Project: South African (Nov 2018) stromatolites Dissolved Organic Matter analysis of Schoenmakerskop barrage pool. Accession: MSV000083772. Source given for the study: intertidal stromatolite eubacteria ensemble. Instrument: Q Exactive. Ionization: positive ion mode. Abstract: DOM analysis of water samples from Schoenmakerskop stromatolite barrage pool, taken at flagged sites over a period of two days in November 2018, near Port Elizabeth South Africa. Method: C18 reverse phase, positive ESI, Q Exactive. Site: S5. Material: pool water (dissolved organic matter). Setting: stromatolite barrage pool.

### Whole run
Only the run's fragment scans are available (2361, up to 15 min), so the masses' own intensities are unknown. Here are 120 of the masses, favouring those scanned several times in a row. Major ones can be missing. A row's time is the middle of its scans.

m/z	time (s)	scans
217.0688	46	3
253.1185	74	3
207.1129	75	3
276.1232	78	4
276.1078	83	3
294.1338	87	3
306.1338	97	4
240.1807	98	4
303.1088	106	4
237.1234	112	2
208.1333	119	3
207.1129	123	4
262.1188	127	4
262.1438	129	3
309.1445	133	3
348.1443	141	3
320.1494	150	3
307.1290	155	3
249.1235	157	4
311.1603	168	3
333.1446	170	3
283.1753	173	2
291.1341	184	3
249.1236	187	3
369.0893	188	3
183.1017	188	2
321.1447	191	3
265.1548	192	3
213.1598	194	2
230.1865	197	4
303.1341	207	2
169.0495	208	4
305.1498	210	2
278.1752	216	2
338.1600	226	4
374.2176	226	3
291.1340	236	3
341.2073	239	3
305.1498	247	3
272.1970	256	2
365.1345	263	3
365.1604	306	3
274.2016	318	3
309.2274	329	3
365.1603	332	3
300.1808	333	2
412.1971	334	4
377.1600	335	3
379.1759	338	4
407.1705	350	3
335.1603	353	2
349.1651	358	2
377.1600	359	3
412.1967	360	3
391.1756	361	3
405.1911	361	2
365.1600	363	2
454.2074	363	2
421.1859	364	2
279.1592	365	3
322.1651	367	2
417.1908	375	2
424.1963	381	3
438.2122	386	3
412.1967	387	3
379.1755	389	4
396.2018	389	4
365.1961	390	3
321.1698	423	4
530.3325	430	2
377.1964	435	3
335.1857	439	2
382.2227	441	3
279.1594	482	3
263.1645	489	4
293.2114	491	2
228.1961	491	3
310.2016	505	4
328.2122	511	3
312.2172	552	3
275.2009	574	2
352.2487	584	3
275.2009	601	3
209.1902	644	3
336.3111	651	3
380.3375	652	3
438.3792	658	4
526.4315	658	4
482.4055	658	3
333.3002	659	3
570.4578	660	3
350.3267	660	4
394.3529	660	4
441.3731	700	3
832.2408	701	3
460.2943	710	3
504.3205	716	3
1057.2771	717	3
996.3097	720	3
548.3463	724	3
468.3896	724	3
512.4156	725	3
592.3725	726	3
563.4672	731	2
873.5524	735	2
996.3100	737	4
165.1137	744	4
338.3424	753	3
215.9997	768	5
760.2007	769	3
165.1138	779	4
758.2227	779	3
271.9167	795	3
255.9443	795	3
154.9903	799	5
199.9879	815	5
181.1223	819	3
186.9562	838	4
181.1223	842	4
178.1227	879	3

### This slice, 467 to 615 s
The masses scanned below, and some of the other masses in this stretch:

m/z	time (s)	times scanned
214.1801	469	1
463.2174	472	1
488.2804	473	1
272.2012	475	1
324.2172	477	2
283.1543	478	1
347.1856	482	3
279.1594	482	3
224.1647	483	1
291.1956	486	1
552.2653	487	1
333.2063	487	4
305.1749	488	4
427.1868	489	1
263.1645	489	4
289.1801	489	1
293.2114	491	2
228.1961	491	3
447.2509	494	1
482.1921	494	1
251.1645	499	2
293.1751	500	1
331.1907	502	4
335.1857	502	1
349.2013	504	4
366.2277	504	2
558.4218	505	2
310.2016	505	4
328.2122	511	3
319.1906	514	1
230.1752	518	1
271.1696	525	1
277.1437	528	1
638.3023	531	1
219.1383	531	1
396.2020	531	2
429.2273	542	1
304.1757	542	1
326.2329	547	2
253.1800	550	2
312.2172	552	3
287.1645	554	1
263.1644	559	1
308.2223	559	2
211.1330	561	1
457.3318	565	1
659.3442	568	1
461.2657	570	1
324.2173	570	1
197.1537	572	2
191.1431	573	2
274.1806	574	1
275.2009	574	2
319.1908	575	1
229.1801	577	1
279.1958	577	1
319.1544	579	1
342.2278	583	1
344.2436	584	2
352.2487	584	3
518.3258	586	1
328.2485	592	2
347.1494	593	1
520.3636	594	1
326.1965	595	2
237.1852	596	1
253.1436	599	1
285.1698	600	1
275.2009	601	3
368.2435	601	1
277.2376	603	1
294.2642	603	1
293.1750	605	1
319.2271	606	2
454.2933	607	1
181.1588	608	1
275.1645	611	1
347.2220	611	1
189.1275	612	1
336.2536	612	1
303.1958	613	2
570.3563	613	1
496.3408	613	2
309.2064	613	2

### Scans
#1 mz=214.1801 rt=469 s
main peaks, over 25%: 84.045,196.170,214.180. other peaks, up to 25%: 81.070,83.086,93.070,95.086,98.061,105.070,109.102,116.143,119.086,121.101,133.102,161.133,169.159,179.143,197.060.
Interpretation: Likely formula C12H23NO2 ([M+H]+, ion C12H24NO2+).
Fragment ions:
214.180 C12H24NO2+ precursor
196.170 C12H22NO+ loss of H2O
161.133 C12H17+ loss of 2 H2O + NH3
116.143 C7H18N+ loss of C5H6O2
95.086 C7H11+ loss of C5H13NO2
84.045 C4H6NO+ loss of C8H18O
81.070 C6H9+ loss of C6H15NO2

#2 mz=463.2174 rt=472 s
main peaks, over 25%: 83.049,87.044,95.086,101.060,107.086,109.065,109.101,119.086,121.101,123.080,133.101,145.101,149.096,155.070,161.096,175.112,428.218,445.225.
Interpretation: Likely formula C21H34O11 ([M+H]+, ion C21H35O11+). Likely class: Carboxylic acids and derivatives.
Fragment ions:
175.112 C12H15O+
161.096 C11H13O+
155.070 C8H11O3+
149.096 C10H13O+
145.101 C11H13+
119.086 C9H11+
109.101 C8H13+
109.065 C7H9O+
107.086 C8H11+
101.060 C5H9O2+
95.086 C7H11+
87.044 C4H7O2+
83.049 C5H7O+

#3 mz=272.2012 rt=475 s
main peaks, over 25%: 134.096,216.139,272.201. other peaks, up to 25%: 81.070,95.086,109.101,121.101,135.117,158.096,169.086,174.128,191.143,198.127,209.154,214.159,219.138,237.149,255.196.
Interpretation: Ion formula probably C18H26NO+.
Fragment ions:
272.201 C18H26NO+ precursor
216.139 C14H18NO+ loss of C4H8
214.159 C15H20N+ loss of C3H6O
198.127 C14H16N+ loss of C4H10O
191.143 C13H19O+ loss of C5H7N
174.128 C12H16N+ loss of C6H10O
158.096 C11H12N+ loss of C7H14O
135.117 C10H15+ loss of C8H11NO
134.096 C9H12N+ loss of C9H14O
109.101 C8H13+ loss of C10H13NO
95.086 C7H11+ loss of C11H15NO
81.070 C6H9+ loss of C12H17NO

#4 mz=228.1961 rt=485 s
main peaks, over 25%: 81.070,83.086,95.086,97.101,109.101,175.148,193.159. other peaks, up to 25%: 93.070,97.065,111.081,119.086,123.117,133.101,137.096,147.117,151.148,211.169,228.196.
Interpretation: Composition C13H26NO2+; not identified further. Likely class: Fatty Acyls.
Fragment ions:
228.196 C13H26NO2+ precursor
211.169 C13H23O2+ loss of NH3
193.159 C13H21O+ loss of H2O + NH3
175.148 C13H19+ loss of 2 H2O + NH3
151.148 C11H19+ loss of C2H7NO2
147.117 C11H15+
123.117 C9H15+ loss of C4H11NO2
119.086 C9H11+
111.081 C7H11O+ loss of C6H15NO
109.101 C8H13+ loss of C5H13NO2
97.101 C7H13+ loss of C6H13NO2
97.065 C6H9O+ loss of C7H17NO
95.086 C7H11+ loss of C6H15NO2
93.070 C7H9+
83.086 C6H11+ loss of C7H15NO2
81.070 C6H9+ loss of C7H17NO2

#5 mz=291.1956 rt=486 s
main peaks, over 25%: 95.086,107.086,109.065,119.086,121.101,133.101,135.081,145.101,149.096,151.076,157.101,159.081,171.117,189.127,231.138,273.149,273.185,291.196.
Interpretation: Composition C18H27O3+; not identified further.
Fragment ions:
291.196 C18H27O3+ precursor
273.185 C18H25O2+ loss of H2O
231.138 C15H19O2+ loss of C3H8O
189.127 C13H17O+ loss of C5H10O2
171.117 C13H15+ loss of C5H12O3
159.081 C11H11O+ loss of C7H16O2
157.101 C12H13+ loss of C6H14O3
151.076 C9H11O2+ loss of C9H16O
149.096 C10H13O+ loss of C8H14O2
145.101 C11H13+ loss of C7H14O3
135.081 C9H11O+ loss of C9H16O2
119.086 C9H11+ loss of C9H16O3
109.065 C7H9O+ loss of C11H18O2
107.086 C8H11+ loss of C10H16O3
95.086 C7H11+ loss of C11H16O3

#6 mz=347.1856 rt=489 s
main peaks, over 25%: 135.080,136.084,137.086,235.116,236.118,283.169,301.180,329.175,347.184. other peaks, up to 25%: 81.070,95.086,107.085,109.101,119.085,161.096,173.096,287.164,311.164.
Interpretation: Composition C20H27O5+; not identified further.
Fragment ions:
347.184 C20H27O5+ precursor
329.175 C20H25O4+ loss of H2O
311.164 C20H23O3+ loss of 2 H2O
301.180 C19H25O3+ loss of CH2O2
287.164 C18H23O3+ loss of C2H4O2
283.169 C19H23O2+ loss of CH2O2 + H2O
173.096 C12H13O+ loss of C8H14O4
161.096 C11H13O+ loss of C9H14O4
135.080 C9H11O+
119.085 C9H11+
109.101 C8H13+
107.085 C8H11+
95.086 C7H11+
81.070 C6H9+

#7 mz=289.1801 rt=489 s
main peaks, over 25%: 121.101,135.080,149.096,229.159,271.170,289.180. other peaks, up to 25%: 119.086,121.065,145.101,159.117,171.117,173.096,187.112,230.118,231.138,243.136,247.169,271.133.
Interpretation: Composition C18H25O3+; not identified further.
Fragment ions:
289.180 C18H25O3+ precursor
271.170 C18H23O2+ loss of H2O
247.169 C16H23O2+ loss of C2H2O
231.138 C15H19O2+ loss of C3H6O
229.159 C16H21O+ loss of C2H4O2
187.112 C13H15O+ loss of C5H10O2
173.096 C12H13O+ loss of C6H12O2
171.117 C13H15+ loss of C5H10O3
159.117 C12H15+ loss of C6H10O3
149.096 C10H13O+ loss of C8H12O2
145.101 C11H13+ loss of C7H12O3
135.080 C9H11O+ loss of C9H14O2
121.065 C8H9O+ loss of C10H16O2
119.086 C9H11+ loss of C9H14O3

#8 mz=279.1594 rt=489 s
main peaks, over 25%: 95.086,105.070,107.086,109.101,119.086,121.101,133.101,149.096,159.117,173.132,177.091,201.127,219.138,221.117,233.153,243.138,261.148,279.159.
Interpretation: Ion formula probably C16H23O4+. May be an in-source fragment.
Fragment ions:
279.159 C16H23O4+ precursor
261.148 C16H21O3+ loss of H2O
243.138 C16H19O2+ loss of 2 H2O
233.153 C15H21O2+ loss of CH2O2
221.117 C13H17O3+ loss of C3H6O
219.138 C14H19O2+ loss of C2H4O2
201.127 C14H17O+ loss of C2H6O3
177.091 C11H13O2+ loss of C5H10O2
173.132 C13H17+ loss of C3H6O4
159.117 C12H15+ loss of C4H8O4
149.096 C10H13O+ loss of C6H10O3
119.086 C9H11+ loss of C7H12O4
109.101 C8H13+ loss of C8H10O4
107.086 C8H11+ loss of C8H12O4
105.070 C8H9+ loss of C8H14O4
95.086 C7H11+ loss of C9H12O4

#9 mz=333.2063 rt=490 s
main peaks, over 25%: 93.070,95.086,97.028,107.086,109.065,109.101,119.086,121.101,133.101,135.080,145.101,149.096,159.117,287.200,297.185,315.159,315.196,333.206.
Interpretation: Composition C20H29O4+; not identified further.
Fragment ions:
333.206 C20H29O4+ precursor
315.196 C20H27O3+ loss of H2O
297.185 C20H25O2+ loss of 2 H2O
287.200 C19H27O2+ loss of CH2O2
159.117 C12H15+ loss of C8H14O4
149.096 C10H13O+ loss of C10H16O3
145.101 C11H13+ loss of C9H16O4
135.080 C9H11O+ loss of C11H18O3
119.086 C9H11+
109.101 C8H13+
109.065 C7H9O+
107.086 C8H11+
97.028 C5H5O2+
95.086 C7H11+
93.070 C7H9+

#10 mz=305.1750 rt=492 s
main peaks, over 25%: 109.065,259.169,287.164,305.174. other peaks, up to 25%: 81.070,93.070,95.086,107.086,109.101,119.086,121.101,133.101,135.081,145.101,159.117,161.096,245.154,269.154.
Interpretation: Composition C18H25O4+; not identified further.
Fragment ions:
305.174 C18H25O4+ precursor
287.164 C18H23O3+ loss of H2O
269.154 C18H21O2+ loss of 2 H2O
259.169 C17H23O2+ loss of CH2O2
245.154 C16H21O2+ loss of C2H4O2
161.096 C11H13O+ loss of C7H12O3
159.117 C12H15+ loss of C6H10O4
145.101 C11H13+ loss of C7H12O4
135.081 C9H11O+ loss of C9H14O3
119.086 C9H11+ loss of C9H14O4
109.101 C8H13+ loss of C10H12O4
109.065 C7H9O+ loss of C11H16O3
107.086 C8H11+ loss of C10H14O4
95.086 C7H11+
93.070 C7H9+
81.070 C6H9+

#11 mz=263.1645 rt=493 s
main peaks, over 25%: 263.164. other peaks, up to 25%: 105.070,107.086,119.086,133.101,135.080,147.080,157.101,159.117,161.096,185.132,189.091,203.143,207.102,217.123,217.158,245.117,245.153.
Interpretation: Composition C16H23O3+; not identified further.
Fragment ions:
263.164 C16H23O3+ precursor
245.153 C16H21O2+ loss of H2O
217.158 C15H21O+ loss of CH2O2
217.123 C14H17O2+ loss of C2H6O
207.102 C12H15O3+ loss of C4H8
203.143 C14H19O+ loss of C2H4O2
189.091 C12H13O2+ loss of C4H10O
185.132 C14H17+ loss of C2H6O3
161.096 C11H13O+ loss of C5H10O2
159.117 C12H15+ loss of C4H8O3
157.101 C12H13+ loss of C4H10O3
147.080 C10H11O+ loss of C6H12O2
135.080 C9H11O+ loss of C7H12O2
119.086 C9H11+ loss of C7H12O3
107.086 C8H11+ loss of C8H12O3
105.070 C8H9+ loss of C8H14O3

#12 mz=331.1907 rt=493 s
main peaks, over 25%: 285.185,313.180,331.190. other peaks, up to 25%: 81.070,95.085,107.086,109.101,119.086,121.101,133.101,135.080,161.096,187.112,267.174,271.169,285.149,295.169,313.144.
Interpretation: Composition C20H27O4+; not identified further.
Fragment ions:
331.190 C20H27O4+ precursor
313.180 C20H25O3+ loss of H2O
295.169 C20H23O2+ loss of 2 H2O
285.185 C19H25O2+ loss of CH2O2
285.149 C18H21O3+ loss of C2H6O
271.169 C18H23O2+ loss of C2H4O2
267.174 C19H23O+ loss of CH2O2 + H2O
187.112 C13H15O+ loss of C7H12O3
161.096 C11H13O+ loss of C9H14O3
135.080 C9H11O+ loss of C11H16O3
119.086 C9H11+
109.101 C8H13+
107.086 C8H11+
95.085 C7H11+
81.070 C6H9+

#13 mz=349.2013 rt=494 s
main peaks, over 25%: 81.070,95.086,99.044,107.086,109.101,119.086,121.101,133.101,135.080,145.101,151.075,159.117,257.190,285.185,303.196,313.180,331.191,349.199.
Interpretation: Composition C20H29O5+; not identified further.
Fragment ions:
349.199 C20H29O5+ precursor
331.191 C20H27O4+ loss of H2O
313.180 C20H25O3+ loss of 2 H2O
303.196 C19H27O3+ loss of CH2O2
285.185 C19H25O2+ loss of CH2O2 + H2O
257.190 C18H25O+ loss of C2H4O4
159.117 C12H15+ loss of C8H14O5
151.075 C9H11O2+ loss of C11H18O3
145.101 C11H13+
135.080 C9H11O+
119.086 C9H11+
109.101 C8H13+
107.086 C8H11+
99.044 C5H7O2+
95.086 C7H11+
81.070 C6H9+

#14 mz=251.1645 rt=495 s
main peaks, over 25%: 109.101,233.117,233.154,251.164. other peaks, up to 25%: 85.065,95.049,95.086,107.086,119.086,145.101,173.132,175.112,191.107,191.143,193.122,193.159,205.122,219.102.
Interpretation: Composition C15H23O3+; not identified further.
Fragment ions:
251.164 C15H23O3+ precursor
233.154 C15H21O2+ loss of H2O
205.122 C13H17O2+ loss of C2H6O
193.159 C13H21O+ loss of C2H2O2
193.122 C12H17O2+ loss of C3H6O
191.143 C13H19O+ loss of C2H4O2
191.107 C12H15O2+ loss of C3H8O
175.112 C12H15O+ loss of C3H8O2
173.132 C13H17+ loss of C2H6O3
145.101 C11H13+ loss of C4H10O3
119.086 C9H11+ loss of C6H12O3
109.101 C8H13+ loss of C7H10O3
107.086 C8H11+ loss of C7H12O3
95.086 C7H11+ loss of C8H12O3
95.049 C6H7O+ loss of C9H16O2
85.065 C5H9O+ loss of C10H14O2

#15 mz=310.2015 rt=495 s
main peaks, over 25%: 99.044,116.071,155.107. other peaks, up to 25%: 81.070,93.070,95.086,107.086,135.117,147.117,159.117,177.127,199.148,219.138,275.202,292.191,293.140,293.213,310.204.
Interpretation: Composition C17H28NO4+; not identified further.
Fragment ions:
310.204 C17H28NO4+ precursor
292.191 C17H26NO3+ loss of H2O
219.138 C14H19O2+ loss of C3H9NO2
199.148 C15H19+
177.127 C12H17O+ loss of C5H11NO3
159.117 C12H15+ loss of C5H13NO4
155.107 C9H15O2+ loss of C8H13NO2
147.117 C11H15+ loss of C6H13NO4
135.117 C10H15+ loss of C7H13NO4
116.071 C5H10NO2+ loss of C12H18O2
107.086 C8H11+
99.044 C5H7O2+
95.086 C7H11+
93.070 C7H9+
81.070 C6H9+

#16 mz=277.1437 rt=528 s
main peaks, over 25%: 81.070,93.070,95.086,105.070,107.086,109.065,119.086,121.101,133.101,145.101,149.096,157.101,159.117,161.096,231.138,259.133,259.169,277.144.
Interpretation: Composition C16H21O4+; not identified further.
Fragment ions:
277.144 C16H21O4+ precursor
259.133 C16H19O3+ loss of H2O
231.138 C15H19O2+ loss of CH2O2
161.096 C11H13O+ loss of C5H8O3
159.117 C12H15+ loss of C4H6O4
157.101 C12H13+ loss of C4H8O4
149.096 C10H13O+ loss of C6H8O3
145.101 C11H13+ loss of C5H8O4
119.086 C9H11+ loss of C7H10O4
109.065 C7H9O+ loss of C9H12O3
107.086 C8H11+ loss of C8H10O4
105.070 C8H9+ loss of C8H12O4
95.086 C7H11+ loss of C9H10O4
93.070 C7H9+ loss of C9H12O4
81.070 C6H9+ loss of C10H12O4

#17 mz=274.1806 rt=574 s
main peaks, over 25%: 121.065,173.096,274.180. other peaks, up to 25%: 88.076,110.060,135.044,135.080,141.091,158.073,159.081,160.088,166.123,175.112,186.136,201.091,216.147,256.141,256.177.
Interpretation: Likely formula C17H23NO2 ([M+H]+, ion C17H24NO2+). Likely class: Phenol ethers.
Candidates for C17H23NO2 [M+H]+, with the chance of each:
0.43 6-(4-methoxyphenyl)-N-(2-methylpropyl)hexa-2,4-dienamide, COc1ccc(CC=CC=CC(=O)NCC(C)C)cc1
0.57 none of these
Fragment ions:
274.180 C17H24NO2+ precursor
201.091 C13H13O2+ loss of C4H11N
175.112 C12H15O+ loss of C5H9NO
173.096 C12H13O+ loss of C5H11NO
166.123 C10H16NO+ loss of C7H8O
159.081 C11H11O+ loss of C6H13NO
158.073 C11H10O+•
141.091 C8H13O2+ loss of C9H11N
135.080 C9H11O+ loss of C8H13NO
135.044 C8H7O2+ loss of C9H17N
121.065 C8H9O+ loss of C9H15NO
110.060 C6H8NO+ loss of C11H16O
88.076 C4H10NO+ loss of C13H14O

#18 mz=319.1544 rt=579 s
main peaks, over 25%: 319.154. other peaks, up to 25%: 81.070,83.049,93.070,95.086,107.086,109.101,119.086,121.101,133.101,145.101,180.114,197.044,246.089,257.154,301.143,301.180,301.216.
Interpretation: Composition C18H23O5+; not identified further.
Fragment ions:
319.154 C18H23O5+ precursor
301.143 C18H21O4+ loss of H2O
257.154 C17H21O2+ loss of CH2O3
246.089 C14H14O4+•
197.044 C9H9O5+ loss of C9H14
180.114 C11H16O2+•
145.101 C11H13+ loss of C7H10O5
119.086 C9H11+
109.101 C8H13+
107.086 C8H11+
95.086 C7H11+
93.070 C7H9+
83.049 C5H7O+
81.070 C6H9+

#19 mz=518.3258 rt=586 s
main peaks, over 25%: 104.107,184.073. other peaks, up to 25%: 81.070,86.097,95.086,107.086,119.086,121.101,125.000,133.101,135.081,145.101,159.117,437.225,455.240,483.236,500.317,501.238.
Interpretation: LPC 18:3, C26H48NO7P, [M+H]+; lysophosphatidylcholine by its class-specific fragments. Double-bond position and branching are not determined.
Fragment ions:
184.073 C5H15NO4P+
145.101 C11H13+
135.081 C9H11O+
125.000 C2H6O4P+
119.086 C9H11+
107.086 C8H11+
104.107 C5H14NO+
95.086 C7H11+
86.097 C5H12N+
81.070 C6H9+

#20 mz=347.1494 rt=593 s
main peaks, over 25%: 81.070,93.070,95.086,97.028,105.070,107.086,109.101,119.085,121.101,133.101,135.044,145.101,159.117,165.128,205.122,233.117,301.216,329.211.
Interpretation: Likely formula C19H22O6 ([M+H]+, ion C19H23O6+).
Candidates for C19H22O6 [M+H]+, with the chance of each:
0.13 Strigol, CC1=CC(OC=C2C(=O)OC3C4=C(CC23)C(O)CCC4(C)C)OC1=O
0.04 Alectrol, CC1=CC(OC=C2C(=O)OC3C2C=C2CCCC(C)(C)C23O)OC1=O
0.03 Orobanchol, CC1=CC(OC=C2C(=O)OC3C4=C(CCCC4(C)C)C(O)C23)OC1=O
0.80 none of these
Fragment ions:
233.117 C14H17O3+ loss of C5H6O3
205.122 C13H17O2+ loss of C6H6O4
165.128 C11H17O+ loss of C8H6O5
159.117 C12H15+ loss of C7H8O6
145.101 C11H13+
135.044 C8H7O2+
119.085 C9H11+
109.101 C8H13+
107.086 C8H11+
105.070 C8H9+
97.028 C5H5O2+
95.086 C7H11+
93.070 C7H9+
81.070 C6H9+

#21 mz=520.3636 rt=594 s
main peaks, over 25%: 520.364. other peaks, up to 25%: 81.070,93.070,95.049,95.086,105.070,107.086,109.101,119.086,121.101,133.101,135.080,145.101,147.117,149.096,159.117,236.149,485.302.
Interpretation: Composition C30H50NO6+; not identified further.
Fragment ions:
520.364 C30H50NO6+ precursor
236.149 C10H22NO5+
159.117 C12H15+
149.096 C10H13O+
147.117 C11H15+
145.101 C11H13+
135.080 C9H11O+
119.086 C9H11+
109.101 C8H13+
107.086 C8H11+
105.070 C8H9+
95.086 C7H11+
95.049 C6H7O+
93.070 C7H9+
81.070 C6H9+

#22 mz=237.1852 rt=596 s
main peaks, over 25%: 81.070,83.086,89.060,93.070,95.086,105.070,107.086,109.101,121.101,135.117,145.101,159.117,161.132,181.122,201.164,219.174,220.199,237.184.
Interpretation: Composition C15H25O2+; not identified further.
Fragment ions:
237.184 C15H25O2+ precursor
219.174 C15H23O+ loss of H2O
201.164 C15H21+ loss of 2 H2O
181.122 C11H17O2+ loss of C4H8
161.132 C12H17+ loss of C3H8O2
159.117 C12H15+
135.117 C10H15+ loss of C5H10O2
109.101 C8H13+ loss of C7H12O2
107.086 C8H11+ loss of C7H14O2
105.070 C8H9+ loss of C7H16O2
95.086 C7H11+ loss of C8H14O2
93.070 C7H9+ loss of C8H16O2
83.086 C6H11+ loss of C9H14O2
81.070 C6H9+ loss of C9H16O2

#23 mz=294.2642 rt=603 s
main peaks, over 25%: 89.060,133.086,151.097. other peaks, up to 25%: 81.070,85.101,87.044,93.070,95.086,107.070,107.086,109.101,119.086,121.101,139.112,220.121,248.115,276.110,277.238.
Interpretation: Likely formula C15H32O4 ([M+NH4]+, ion C15H36NO4+).
Candidates for C15H32O4 [M+NH4]+, with the chance of each:
0.45 2-[2-(2-nonoxyethoxy)ethoxy]ethanol, CCCCCCCCCOCCOCCOCCO
0.04 2-[2-[2-(7-methyloctoxy)ethoxy]ethoxy]ethanol, CC(C)CCCCCCOCCOCCOCCO
0.51 none of these
Fragment ions:
277.238 C15H33O4+ loss of NH3
151.097 C6H15O4+ loss of C9H21N
139.112 C9H15O+
119.086 C9H11+
109.101 C8H13+
107.086 C8H11+
107.070 C4H11O3+ loss of C11H25NO
95.086 C7H11+
93.070 C7H9+
87.044 C4H7O2+
85.101 C6H13+
81.070 C6H9+

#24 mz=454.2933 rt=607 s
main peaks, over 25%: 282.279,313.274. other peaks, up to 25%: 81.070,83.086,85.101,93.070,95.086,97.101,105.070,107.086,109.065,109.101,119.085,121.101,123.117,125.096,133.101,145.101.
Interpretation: Lipid: LPE 16:0 (C21H44NO7P, [M+H]+). Branching and the place of the chain on the backbone are not determined.
Fragment ions:
313.274 C19H37O3+ loss of C2H8NO4P
282.279 C18H36NO+ loss of C3H9O6P
145.101 C11H13+
123.117 C9H15+
119.085 C9H11+
109.101 C8H13+
109.065 C7H9O+
107.086 C8H11+
105.070 C8H9+
97.101 C7H13+
95.086 C7H11+
93.070 C7H9+
85.101 C6H13+
83.086 C6H11+
81.070 C6H9+

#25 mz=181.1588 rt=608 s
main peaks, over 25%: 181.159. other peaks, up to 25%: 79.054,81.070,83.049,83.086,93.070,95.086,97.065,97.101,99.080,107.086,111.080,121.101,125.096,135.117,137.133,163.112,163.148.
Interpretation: Composition C12H21O+; not identified further.
Fragment ions:
181.159 C12H21O+ precursor
163.148 C12H19+ loss of H2O
137.133 C10H17+ loss of C2H4O
135.117 C10H15+ loss of C2H6O
125.096 C8H13O+ loss of C4H8
111.080 C7H11O+ loss of C5H10
107.086 C8H11+ loss of C4H10O
99.080 C6H11O+ loss of C6H10
97.101 C7H13+ loss of C5H8O
97.065 C6H9O+ loss of C6H12
95.086 C7H11+ loss of C5H10O
93.070 C7H9+ loss of C5H12O
83.086 C6H11+ loss of C6H10O
83.049 C5H7O+ loss of C7H14
81.070 C6H9+ loss of C6H12O
79.054 C6H7+ loss of C6H14O

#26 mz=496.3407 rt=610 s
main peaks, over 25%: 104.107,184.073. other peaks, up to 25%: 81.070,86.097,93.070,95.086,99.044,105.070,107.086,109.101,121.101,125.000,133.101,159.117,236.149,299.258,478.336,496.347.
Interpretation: Level 3: LPC 16:0 | C24H50NO7P | [M+H]+.
Fragment ions:
299.258 C18H35O3+ loss of C6H16NO4P
184.073 C5H15NO4P+
125.000 C2H6O4P+
109.101 C8H13+
104.107 C5H14NO+
95.086 C7H11+
86.097 C5H12N+
81.070 C6H9+

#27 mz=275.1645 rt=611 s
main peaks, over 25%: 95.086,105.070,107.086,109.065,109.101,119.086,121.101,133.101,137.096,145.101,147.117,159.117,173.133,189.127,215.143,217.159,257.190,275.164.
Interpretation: Composition C17H23O3+; not identified further.
Fragment ions:
275.164 C17H23O3+ precursor
217.159 C15H21O+ loss of C2H2O2
215.143 C15H19O+ loss of C2H4O2
189.127 C13H17O+ loss of C4H6O2
173.133 C13H17+ loss of C4H6O3
159.117 C12H15+ loss of C5H8O3
147.117 C11H15+ loss of C6H8O3
145.101 C11H13+ loss of C6H10O3
137.096 C9H13O+ loss of C8H10O2
119.086 C9H11+ loss of C8H12O3
109.101 C8H13+ loss of C9H10O3
109.065 C7H9O+ loss of C10H14O2
107.086 C8H11+ loss of C9H12O3
105.070 C8H9+ loss of C9H14O3
95.086 C7H11+ loss of C10H12O3

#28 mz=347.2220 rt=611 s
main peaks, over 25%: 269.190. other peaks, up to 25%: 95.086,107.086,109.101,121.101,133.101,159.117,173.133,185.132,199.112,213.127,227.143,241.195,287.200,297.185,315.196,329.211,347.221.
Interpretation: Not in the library, but it fragments like 7beta,18-Dihydroxykaurenolide (C=C1CC23CC1CCC2C1(C)CCCC2(CO)C(=O)OC(C21)C3O) offset by +14.0157 = +CH2. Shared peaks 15, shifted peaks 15. Likely C21H30O4, observed as [M+H]+. Treat the relationship as a lead only.
Fragment ions:
347.221 C21H31O4+ precursor
329.211 C21H29O3+ loss of H2O
315.196 C20H27O3+ loss of CH4O
287.200 C19H27O2+ loss of C2H4O2
269.190 C19H25O+ loss of C2H6O3
241.195 C18H25+ loss of C3H6O4
227.143 C16H19O+ loss of C5H12O3
213.127 C15H17O+ loss of C6H14O3
199.112 C14H15O+ loss of C7H16O3
185.132 C14H17+ loss of C7H14O4
173.133 C13H17+ loss of C8H14O4
159.117 C12H15+ loss of C9H16O4
109.101 C8H13+
107.086 C8H11+
95.086 C7H11+

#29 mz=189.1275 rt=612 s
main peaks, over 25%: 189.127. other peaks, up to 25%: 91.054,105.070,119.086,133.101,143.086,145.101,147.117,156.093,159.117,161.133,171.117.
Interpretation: Composition C13H17O+; not identified further.
Fragment ions:
189.127 C13H17O+ precursor
171.117 C13H15+ loss of H2O
161.133 C12H17+ loss of CO
159.117 C12H15+ loss of CH2O
156.093 C12H12+•
147.117 C11H15+ loss of C2H2O
145.101 C11H13+ loss of C2H4O
119.086 C9H11+ loss of C4H6O

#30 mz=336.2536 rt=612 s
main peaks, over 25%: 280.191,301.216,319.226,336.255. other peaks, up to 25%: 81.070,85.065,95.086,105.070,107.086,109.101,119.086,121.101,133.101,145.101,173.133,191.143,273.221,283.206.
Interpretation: Composition C20H34NO3+; not identified further.
Fragment ions:
336.255 C20H34NO3+ precursor
319.226 C20H31O3+ loss of NH3
301.216 C20H29O2+ loss of H2O + NH3
283.206 C20H27O+ loss of 2 H2O + NH3
280.191 C16H26NO3+ loss of C4H8
273.221 C19H29O+ loss of CH5NO2
191.143 C13H19O+ loss of C7H15NO2
173.133 C13H17+ loss of C7H17NO3
145.101 C11H13+ loss of C9H21NO3
119.086 C9H11+
109.101 C8H13+
107.086 C8H11+
105.070 C8H9+
95.086 C7H11+
85.065 C5H9O+
81.070 C6H9+

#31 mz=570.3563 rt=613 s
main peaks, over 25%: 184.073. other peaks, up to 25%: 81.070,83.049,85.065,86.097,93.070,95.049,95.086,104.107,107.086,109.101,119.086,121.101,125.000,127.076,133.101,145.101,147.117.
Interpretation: Level 3: LPC 22:5 | C30H52NO7P | [M+H]+.
Fragment ions:
184.073 C5H15NO4P+
127.076 C7H11O2+
125.000 C2H6O4P+
109.101 C8H13+
107.086 C8H11+
95.086 C7H11+
93.070 C7H9+
86.097 C5H12N+
83.049 C5H7O+
81.070 C6H9+

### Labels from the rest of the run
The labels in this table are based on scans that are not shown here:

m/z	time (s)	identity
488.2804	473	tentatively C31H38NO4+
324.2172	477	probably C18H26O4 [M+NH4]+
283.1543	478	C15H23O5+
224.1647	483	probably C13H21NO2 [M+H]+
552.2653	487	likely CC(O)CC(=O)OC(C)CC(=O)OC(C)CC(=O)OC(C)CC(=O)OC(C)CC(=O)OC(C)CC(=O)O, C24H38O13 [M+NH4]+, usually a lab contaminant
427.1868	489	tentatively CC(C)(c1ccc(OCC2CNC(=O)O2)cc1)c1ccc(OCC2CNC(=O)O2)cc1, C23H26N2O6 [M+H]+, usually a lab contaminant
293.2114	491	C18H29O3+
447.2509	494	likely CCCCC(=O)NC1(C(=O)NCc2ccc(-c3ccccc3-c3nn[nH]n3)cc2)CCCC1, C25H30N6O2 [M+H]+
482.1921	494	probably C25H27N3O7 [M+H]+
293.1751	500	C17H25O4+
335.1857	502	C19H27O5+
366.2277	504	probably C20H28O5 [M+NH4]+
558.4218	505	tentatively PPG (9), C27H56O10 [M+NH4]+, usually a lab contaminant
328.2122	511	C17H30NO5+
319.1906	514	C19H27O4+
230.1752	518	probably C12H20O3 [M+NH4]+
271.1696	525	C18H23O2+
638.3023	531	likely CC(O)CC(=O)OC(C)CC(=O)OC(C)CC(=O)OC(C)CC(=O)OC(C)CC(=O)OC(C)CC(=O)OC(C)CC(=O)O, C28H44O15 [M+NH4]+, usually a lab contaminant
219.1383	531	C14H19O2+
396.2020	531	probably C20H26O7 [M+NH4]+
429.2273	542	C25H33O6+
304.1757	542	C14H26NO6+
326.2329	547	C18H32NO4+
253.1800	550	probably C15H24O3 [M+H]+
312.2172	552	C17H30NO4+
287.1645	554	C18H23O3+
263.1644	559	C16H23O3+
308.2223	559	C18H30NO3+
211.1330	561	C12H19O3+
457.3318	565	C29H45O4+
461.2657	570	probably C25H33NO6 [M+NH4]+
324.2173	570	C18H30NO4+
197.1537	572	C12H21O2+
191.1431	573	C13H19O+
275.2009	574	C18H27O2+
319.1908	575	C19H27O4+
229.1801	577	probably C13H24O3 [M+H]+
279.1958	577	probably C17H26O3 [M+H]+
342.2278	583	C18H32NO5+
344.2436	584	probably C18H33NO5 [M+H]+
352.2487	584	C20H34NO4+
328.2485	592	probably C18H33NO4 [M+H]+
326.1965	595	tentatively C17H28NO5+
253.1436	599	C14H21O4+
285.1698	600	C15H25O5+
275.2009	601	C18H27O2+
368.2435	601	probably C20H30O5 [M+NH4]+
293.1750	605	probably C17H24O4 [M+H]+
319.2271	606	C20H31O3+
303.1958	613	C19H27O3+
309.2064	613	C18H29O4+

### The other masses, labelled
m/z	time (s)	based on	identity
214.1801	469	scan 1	probably C12H23NO2 [M+H]+
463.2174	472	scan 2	probably C21H34O11 [M+H]+
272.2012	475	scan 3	tentatively C18H26NO+
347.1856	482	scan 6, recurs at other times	C20H27O5+ (perhaps background, or a peak's tail)
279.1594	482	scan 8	tentatively C16H23O4+
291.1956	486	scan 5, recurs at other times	C18H27O3+ (perhaps background, or a peak's tail)
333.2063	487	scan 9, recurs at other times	C20H29O4+ (perhaps background, or a peak's tail)
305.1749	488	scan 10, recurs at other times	C18H25O4+ (perhaps background, or a peak's tail)
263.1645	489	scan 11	C16H23O3+
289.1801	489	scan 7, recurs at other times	C18H25O3+ (perhaps background, or a peak's tail)
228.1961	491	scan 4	C13H26NO2+
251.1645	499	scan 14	C15H23O3+
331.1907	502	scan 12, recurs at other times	C20H27O4+ (perhaps background, or a peak's tail)
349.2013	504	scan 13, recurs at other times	C20H29O5+ (perhaps background, or a peak's tail)
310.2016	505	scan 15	C17H28NO4+
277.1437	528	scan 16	C16H21O4+
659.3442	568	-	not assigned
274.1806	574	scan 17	probably C17H23NO2 [M+H]+
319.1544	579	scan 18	C18H23O5+
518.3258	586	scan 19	LPC 18:3, C26H48NO7P [M+H]+
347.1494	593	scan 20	probably C19H22O6 [M+H]+
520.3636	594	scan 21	C30H50NO6+
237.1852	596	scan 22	C15H25O2+
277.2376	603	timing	probably [M+H]+ of the molecule that gives 294.2642 (C15H32O4)
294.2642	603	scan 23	probably C15H32O4 [M+NH4]+
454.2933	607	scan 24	LPE 16:0, C21H44NO7P [M+H]+
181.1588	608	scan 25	C12H21O+
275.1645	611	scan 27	C17H23O3+
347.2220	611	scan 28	probably C21H30O4 [M+H]+
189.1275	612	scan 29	C13H17O+
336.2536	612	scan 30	C20H34NO3+
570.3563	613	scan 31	LPC 22:5, C30H52NO7P [M+H]+
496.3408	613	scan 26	LPC 16:0, C24H50NO7P [M+H]+

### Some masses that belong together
- At 603 s, 2 masses probably come from one molecule, C15H32O4: 294.2642 [M+NH4]+ and 277.2376 [M+H]+.